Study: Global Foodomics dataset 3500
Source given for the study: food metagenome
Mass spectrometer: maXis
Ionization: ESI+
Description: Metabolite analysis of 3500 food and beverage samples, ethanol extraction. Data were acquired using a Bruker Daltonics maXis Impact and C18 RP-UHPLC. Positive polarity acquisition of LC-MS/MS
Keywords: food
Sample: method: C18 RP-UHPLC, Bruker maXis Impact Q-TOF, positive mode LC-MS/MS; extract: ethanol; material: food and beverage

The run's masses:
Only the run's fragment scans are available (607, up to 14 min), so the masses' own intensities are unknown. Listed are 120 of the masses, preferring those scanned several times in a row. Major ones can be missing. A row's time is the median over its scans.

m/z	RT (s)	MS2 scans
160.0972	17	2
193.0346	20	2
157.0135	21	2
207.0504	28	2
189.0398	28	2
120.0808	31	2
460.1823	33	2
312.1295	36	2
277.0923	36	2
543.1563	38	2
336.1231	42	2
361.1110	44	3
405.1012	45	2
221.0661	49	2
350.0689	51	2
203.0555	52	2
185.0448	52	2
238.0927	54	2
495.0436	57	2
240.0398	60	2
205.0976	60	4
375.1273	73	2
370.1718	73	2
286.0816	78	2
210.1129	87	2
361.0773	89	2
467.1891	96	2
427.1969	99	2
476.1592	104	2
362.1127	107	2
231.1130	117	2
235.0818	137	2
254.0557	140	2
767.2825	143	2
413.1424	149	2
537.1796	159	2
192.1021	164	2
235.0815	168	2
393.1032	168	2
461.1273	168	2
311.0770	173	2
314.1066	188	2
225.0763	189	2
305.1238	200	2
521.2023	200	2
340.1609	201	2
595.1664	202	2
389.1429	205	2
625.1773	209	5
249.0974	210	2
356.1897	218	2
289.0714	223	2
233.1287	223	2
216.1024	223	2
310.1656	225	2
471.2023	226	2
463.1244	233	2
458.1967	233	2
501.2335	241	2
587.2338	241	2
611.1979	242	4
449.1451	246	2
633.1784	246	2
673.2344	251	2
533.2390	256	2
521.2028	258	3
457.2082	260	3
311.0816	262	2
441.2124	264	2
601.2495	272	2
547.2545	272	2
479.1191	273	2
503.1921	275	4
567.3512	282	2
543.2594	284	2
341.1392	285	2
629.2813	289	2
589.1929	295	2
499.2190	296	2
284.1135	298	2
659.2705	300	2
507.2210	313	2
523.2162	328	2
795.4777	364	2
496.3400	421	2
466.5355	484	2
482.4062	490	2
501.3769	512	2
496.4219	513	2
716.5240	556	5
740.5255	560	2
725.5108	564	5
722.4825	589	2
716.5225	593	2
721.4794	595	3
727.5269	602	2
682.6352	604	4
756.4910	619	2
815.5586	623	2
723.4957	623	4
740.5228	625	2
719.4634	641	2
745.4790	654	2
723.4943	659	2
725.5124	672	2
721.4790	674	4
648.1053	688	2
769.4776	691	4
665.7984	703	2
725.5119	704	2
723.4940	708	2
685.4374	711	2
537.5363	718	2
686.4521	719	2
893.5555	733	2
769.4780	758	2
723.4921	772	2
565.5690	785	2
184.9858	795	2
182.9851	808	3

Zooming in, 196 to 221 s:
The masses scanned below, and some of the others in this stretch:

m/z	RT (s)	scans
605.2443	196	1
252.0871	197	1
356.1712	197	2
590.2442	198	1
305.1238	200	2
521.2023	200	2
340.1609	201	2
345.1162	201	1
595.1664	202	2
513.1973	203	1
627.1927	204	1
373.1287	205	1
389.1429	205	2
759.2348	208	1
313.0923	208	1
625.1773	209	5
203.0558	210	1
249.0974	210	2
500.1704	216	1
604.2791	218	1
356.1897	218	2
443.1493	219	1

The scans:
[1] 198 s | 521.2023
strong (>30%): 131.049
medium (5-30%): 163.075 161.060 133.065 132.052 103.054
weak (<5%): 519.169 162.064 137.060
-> Composition C26H33O11+; not identified further. Confidence 1.00.
Peak formulas, by exact mass: 103.054 C8H7+ | 131.049 C9H7O+ | 133.065 C9H9O+ | 137.060 C8H9O2+ | 161.060 C10H9O2+ | 163.075 C10H11O2+

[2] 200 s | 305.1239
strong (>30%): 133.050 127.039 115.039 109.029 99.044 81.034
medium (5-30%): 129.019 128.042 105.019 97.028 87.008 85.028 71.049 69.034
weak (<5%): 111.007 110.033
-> Composition C13H21O8+; not identified further. Confidence 0.99.
Peak formulas, by exact mass: 69.034 C4H5O+ | 71.049 C4H7O+ | 81.034 C5H5O+ | 85.028 C4H5O2+ | 87.008 C3H3O3+ | 97.028 C5H5O2+ | 99.044 C5H7O2+ | 109.029 C6H5O2+ | 115.039 C5H7O3+ | 127.039 C6H7O3+ | 129.019 C5H5O4+ | 133.050 C5H9O4+

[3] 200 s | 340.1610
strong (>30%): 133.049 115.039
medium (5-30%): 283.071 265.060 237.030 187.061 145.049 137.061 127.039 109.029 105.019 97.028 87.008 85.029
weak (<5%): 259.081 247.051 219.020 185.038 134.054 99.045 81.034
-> Ion C13H26NO9+, likely [M+NH4]+ of C13H22O9; structure open. Confidence 0.80.
Peak formulas, by exact mass: 85.029 C4H5O2+ | 87.008 C3H3O3+ | 97.028 C5H5O2+ | 105.019 C3H5O4+ | 109.029 C6H5O2+ | 115.039 C5H7O3+ | 127.039 C6H7O3+ | 133.049 C5H9O4+ | 145.049 C6H9O4+ | 187.061 C8H11O5+ | 259.081 C11H15O7+

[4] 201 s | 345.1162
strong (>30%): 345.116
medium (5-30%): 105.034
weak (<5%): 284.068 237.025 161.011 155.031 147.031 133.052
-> Elutes with scan 3, and together they fit one molecule, C13H22O9, as [M+NH4]+ there and [M+Na]+ here. That would make the ion C13H22NaO9+.
Peak formulas, by exact mass: 105.034 C7H5O+ | 155.031 C5H8NaO4+ | 237.025 C7H9O9+ | 345.116 precursor

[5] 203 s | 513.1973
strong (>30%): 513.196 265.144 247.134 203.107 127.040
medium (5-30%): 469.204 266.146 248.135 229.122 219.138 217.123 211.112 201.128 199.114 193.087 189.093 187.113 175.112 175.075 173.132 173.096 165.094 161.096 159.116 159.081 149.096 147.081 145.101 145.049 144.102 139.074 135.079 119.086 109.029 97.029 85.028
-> Ion C24H33O12+, likely [M+H]+ of C24H32O12; structure open. Confidence 0.83.
Peak formulas, by exact mass: 85.028 C4H5O2+ | 97.029 C5H5O2+ | 109.029 C6H5O2+ | 119.086 C9H11+ | 145.049 C6H9O4+ | 145.101 C11H13+ | 147.081 C10H11O+ | 149.096 C10H13O+ | 159.081 C11H11O+ | 159.116 C12H15+ | 161.096 C11H13O+ | 173.096 C12H13O+ | 173.132 C13H17+ | 175.075 C11H11O2+ | 175.112 C12H15O+ | 187.113 C13H15O+ | 201.128 C14H17O+ | 203.107 C13H15O2+ | 211.112 C15H15O+ | 217.123 C14H17O2+ | 219.138 C14H19O2+ | 229.122 C15H17O2+ | 247.134 C15H19O3+ | 265.144 C15H21O4+ | 513.196 precursor

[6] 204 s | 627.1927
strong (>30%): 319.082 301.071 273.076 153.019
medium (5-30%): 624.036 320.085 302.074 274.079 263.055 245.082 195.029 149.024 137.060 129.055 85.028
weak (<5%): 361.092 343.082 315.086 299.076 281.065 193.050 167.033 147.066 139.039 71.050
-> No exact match. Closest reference: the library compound, CC1OC(OCC2OC(Oc3cc(O)cc4c3C(=O)C(O)(Cc3ccc(O)cc3)O4)C(O)C(O)C2O)C(O)C(O)C1O ([M+H]+ 597.1814), shifted by +30.0106 (+CH2O). Likely C28H34O16, observed as [M+H]+. Treat the relationship as a lead only.
Peak formulas, by exact mass: 71.050 C4H7O+ | 85.028 C4H5O2+ | 129.055 C6H9O3+ | 137.060 C8H9O2+ | 147.066 C6H11O4+ | 149.024 C8H5O3+ | 153.019 C7H5O4+ | 167.033 C8H7O4+ | 273.076 C15H13O5+ | 301.071 C16H13O6+ | 319.082 C16H15O7+

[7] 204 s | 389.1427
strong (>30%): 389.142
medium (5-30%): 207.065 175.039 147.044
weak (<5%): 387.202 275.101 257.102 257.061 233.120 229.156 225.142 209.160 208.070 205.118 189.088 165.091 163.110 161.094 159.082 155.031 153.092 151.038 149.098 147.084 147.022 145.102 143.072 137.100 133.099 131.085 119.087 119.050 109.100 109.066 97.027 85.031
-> Ion C15H26NaO10+, likely [M+Na]+ of C15H26O10; structure open. This scan alone may not settle the call. Confidence 0.73.
Peak formulas, by exact mass: 119.050 C8H7O+ | 131.085 C10H11+ | 145.102 C11H13+ | 147.044 C9H7O2+ | 151.038 C6H8NaO3+ | 155.031 C5H8NaO4+ | 159.082 C11H11O+ | 161.094 C9H14NaO+ | 163.110 C9H16NaO+ | 165.091 C10H13O2+ | 175.039 C10H7O3+ | 189.088 C10H14NaO2+ | 207.065 C11H11O4+ | 257.102 C12H17O6+ | 389.142 precursor

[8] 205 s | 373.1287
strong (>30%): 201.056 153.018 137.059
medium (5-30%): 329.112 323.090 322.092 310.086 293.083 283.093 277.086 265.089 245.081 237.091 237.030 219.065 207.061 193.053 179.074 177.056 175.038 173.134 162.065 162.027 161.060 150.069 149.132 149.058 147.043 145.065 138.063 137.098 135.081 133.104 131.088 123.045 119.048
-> Tentative composition C20H21O7+. Confidence 0.80.
Peak formulas, by exact mass: 119.048 C8H7O+ | 123.045 C7H7O2+ | 135.081 C9H11O+ | 137.059 C8H9O2+ | 145.065 C10H9O+ | 147.043 C9H7O2+ | 153.018 C7H5O4+ | 161.060 C10H9O2+ | 201.056 C12H9O3+ | 219.065 C12H11O4+ | 237.091 C16H13O2+ | 245.081 C14H13O4+ | 277.086 C18H13O3+
Ranked candidates for C20H20O7 [M+H]+: nocomtal, COc1cc(C2Oc3cc(C=CC=O)cc(OC)c3OC2CO)ccc1O, p=0.07 | COc1cc(C2OC(=O)C3C(c4ccc(O)c(OC)c4)OCC23)ccc1O, p=0.05 | none of these, p=0.88

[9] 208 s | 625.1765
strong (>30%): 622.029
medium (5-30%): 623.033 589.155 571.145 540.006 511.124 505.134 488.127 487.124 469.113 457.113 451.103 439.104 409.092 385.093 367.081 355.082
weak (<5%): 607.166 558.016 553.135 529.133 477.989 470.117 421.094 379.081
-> Composition C28H33O16+; not identified further. Much of the strong signal is not assigned to this ion.

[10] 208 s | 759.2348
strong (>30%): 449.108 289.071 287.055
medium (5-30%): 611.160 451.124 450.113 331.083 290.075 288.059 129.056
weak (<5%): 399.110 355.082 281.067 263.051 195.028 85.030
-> Ion C33H43O20+, likely [M+H]+ of C33H42O20; structure open. Confidence 0.86.
Peak formulas, by exact mass: 195.028 C9H7O5+ | 287.055 C15H11O6+ | 289.071 C15H13O6+ | 449.108 C21H21O11+ | 451.124 C21H23O11+ | 611.160 C27H31O16+

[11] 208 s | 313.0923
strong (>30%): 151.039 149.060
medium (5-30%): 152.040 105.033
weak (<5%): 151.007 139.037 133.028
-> Composition C14H17O8+; not identified further. Confidence 0.99.
Peak formulas, by exact mass: 105.033 C7H5O+ | 133.028 C8H5O2+ | 149.060 C9H9O2+ | 151.039 C8H7O3+

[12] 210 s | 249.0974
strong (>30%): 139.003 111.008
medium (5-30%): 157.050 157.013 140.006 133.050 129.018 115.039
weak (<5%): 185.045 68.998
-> Ion C10H17O7+, likely [M+H]+ of C10H16O7; structure open. Much of the strong signal is not assigned to this ion.

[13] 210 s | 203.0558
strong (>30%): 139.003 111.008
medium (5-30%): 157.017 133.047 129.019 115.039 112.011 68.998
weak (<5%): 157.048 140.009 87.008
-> Ion C8H11O6+, likely [M+H]+ of C8H10O6; structure open. Confidence 0.90.
Peak formulas, by exact mass: 68.998 C3HO2+ | 111.008 C5H3O3+ loss of C3H8O3 | 115.039 C5H7O3+ loss of C3H4O3 | 129.019 C5H5O4+ loss of C3H6O2

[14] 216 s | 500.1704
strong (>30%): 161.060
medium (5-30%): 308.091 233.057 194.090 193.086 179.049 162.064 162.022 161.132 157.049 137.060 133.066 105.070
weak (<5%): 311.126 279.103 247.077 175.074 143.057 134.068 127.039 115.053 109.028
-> Ion C21H30N3O9S+, likely [M+H]+ of C21H29N3O9S; structure open. Confidence 0.95. Class: Carboxylic acids and derivatives.
Peak formulas, by exact mass: 105.070 C8H9+ | 133.066 C9H9O+ | 137.060 C8H9O2+ | 157.049 C7H9O4+ | 161.060 C10H9O2+ | 161.132 C12H17+ | 162.022 C5H8NO3S+ | 193.086 C11H13O3+ | 311.126 C11H23N2O6S+
Ranked candidates for C21H29N3O9S [M+H]+: S-sinapylglutathione, COc1cc(C=CCSCC(NC(=O)CCC(N)C(=O)O)C(=O)NCC(=O)O)cc(OC)c1O, p=0.43 | sinapyl-glutathione, COc1cc(C=CCNC(CCC(=O)NC(CS)C(=O)NCC(=O)O)C(=O)O)cc(OC)c1O, p=0.06 | none of these, p=0.51

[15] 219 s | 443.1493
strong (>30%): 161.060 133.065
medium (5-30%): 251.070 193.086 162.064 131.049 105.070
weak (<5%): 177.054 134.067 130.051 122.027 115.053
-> Ion C19H27N2O8S+, likely [M+H]+ of C19H26N2O8S; structure open. Confidence 0.88. Class: Carboxylic acids and derivatives.
Peak formulas, by exact mass: 105.070 C8H9+ | 130.051 C5H8NO3+ | 131.049 C9H7O+ | 133.065 C9H9O+ | 161.060 C10H9O2+ | 193.086 C11H13O3+
Ranked candidates for C19H26N2O8S [M+H]+: N-gamma-glutamyl-S-sinapyl-cysteine, COc1cc(C=CCSCC(NC(=O)CCC(N)C(=O)O)C(=O)O)cc(OC)c1O, p=0.27 | none of these, p=0.73

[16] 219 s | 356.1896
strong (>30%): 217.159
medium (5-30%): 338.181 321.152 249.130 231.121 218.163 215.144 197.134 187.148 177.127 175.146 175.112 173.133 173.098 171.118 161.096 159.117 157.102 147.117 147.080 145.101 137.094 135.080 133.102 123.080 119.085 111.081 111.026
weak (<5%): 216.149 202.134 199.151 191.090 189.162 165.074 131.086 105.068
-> Composition C18H30NO4S+; not identified further. Confidence 0.93.
Peak formulas, by exact mass: 111.026 C6H7S+ | 111.081 C7H11O+ | 119.085 C9H11+ | 123.080 C8H11O+ | 131.086 C10H11+ | 135.080 C9H11O+ | 145.101 C11H13+ | 147.080 C10H11O+ | 147.117 C11H15+ | 157.102 C12H13+ | 159.117 C12H15+ | 161.096 C11H13O+ | 165.074 C10H13S+ | 173.133 C13H17+ | 175.112 C12H15O+ | 177.127 C12H17O+ | 187.148 C14H19+ | 199.151 C12H23S+ | 215.144 C15H19O+ | 217.159 C15H21O+ | 231.121 C15H19S+ | 249.130 C15H21OS+ | 321.152 C18H25O3S+ loss of H2O + NH3

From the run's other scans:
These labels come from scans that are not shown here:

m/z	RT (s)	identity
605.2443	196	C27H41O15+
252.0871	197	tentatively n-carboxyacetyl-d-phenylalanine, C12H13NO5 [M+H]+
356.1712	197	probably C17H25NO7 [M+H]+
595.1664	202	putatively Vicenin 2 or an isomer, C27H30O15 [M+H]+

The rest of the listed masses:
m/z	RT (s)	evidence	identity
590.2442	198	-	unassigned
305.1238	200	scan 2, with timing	probably [M+H-H2O]+ of the molecule that gives 340.1609 (C13H22O9)
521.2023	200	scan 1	C26H33O11+
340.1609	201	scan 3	probably C13H22O9 [M+NH4]+
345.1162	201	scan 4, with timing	probably [M+Na]+ of the molecule that gives 340.1609 (C13H22O9)
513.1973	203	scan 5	probably C24H32O12 [M+H]+
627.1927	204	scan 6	probably C28H34O16 [M+H]+
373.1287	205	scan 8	tentatively C20H21O7+
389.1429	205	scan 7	probably C15H26O10 [M+Na]+
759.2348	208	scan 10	probably C33H42O20 [M+H]+
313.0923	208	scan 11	C14H17O8+
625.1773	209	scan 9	probably C28H33O16+ (the spectrum may be mixed)
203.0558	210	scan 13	probably C8H10O6 [M+H]+
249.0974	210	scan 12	probably C10H16O7 [M+H]+ (the spectrum may be mixed)
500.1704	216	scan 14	probably C21H29N3O9S [M+H]+
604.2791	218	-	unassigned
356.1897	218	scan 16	C18H30NO4S+
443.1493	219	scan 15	probably C19H26N2O8S [M+H]+

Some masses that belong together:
- At 201 s, 3 masses probably come from one molecule, C13H22O9: 340.1609 [M+NH4]+, 345.1162 [M+Na]+ and 305.1238 [M+H-H2O]+.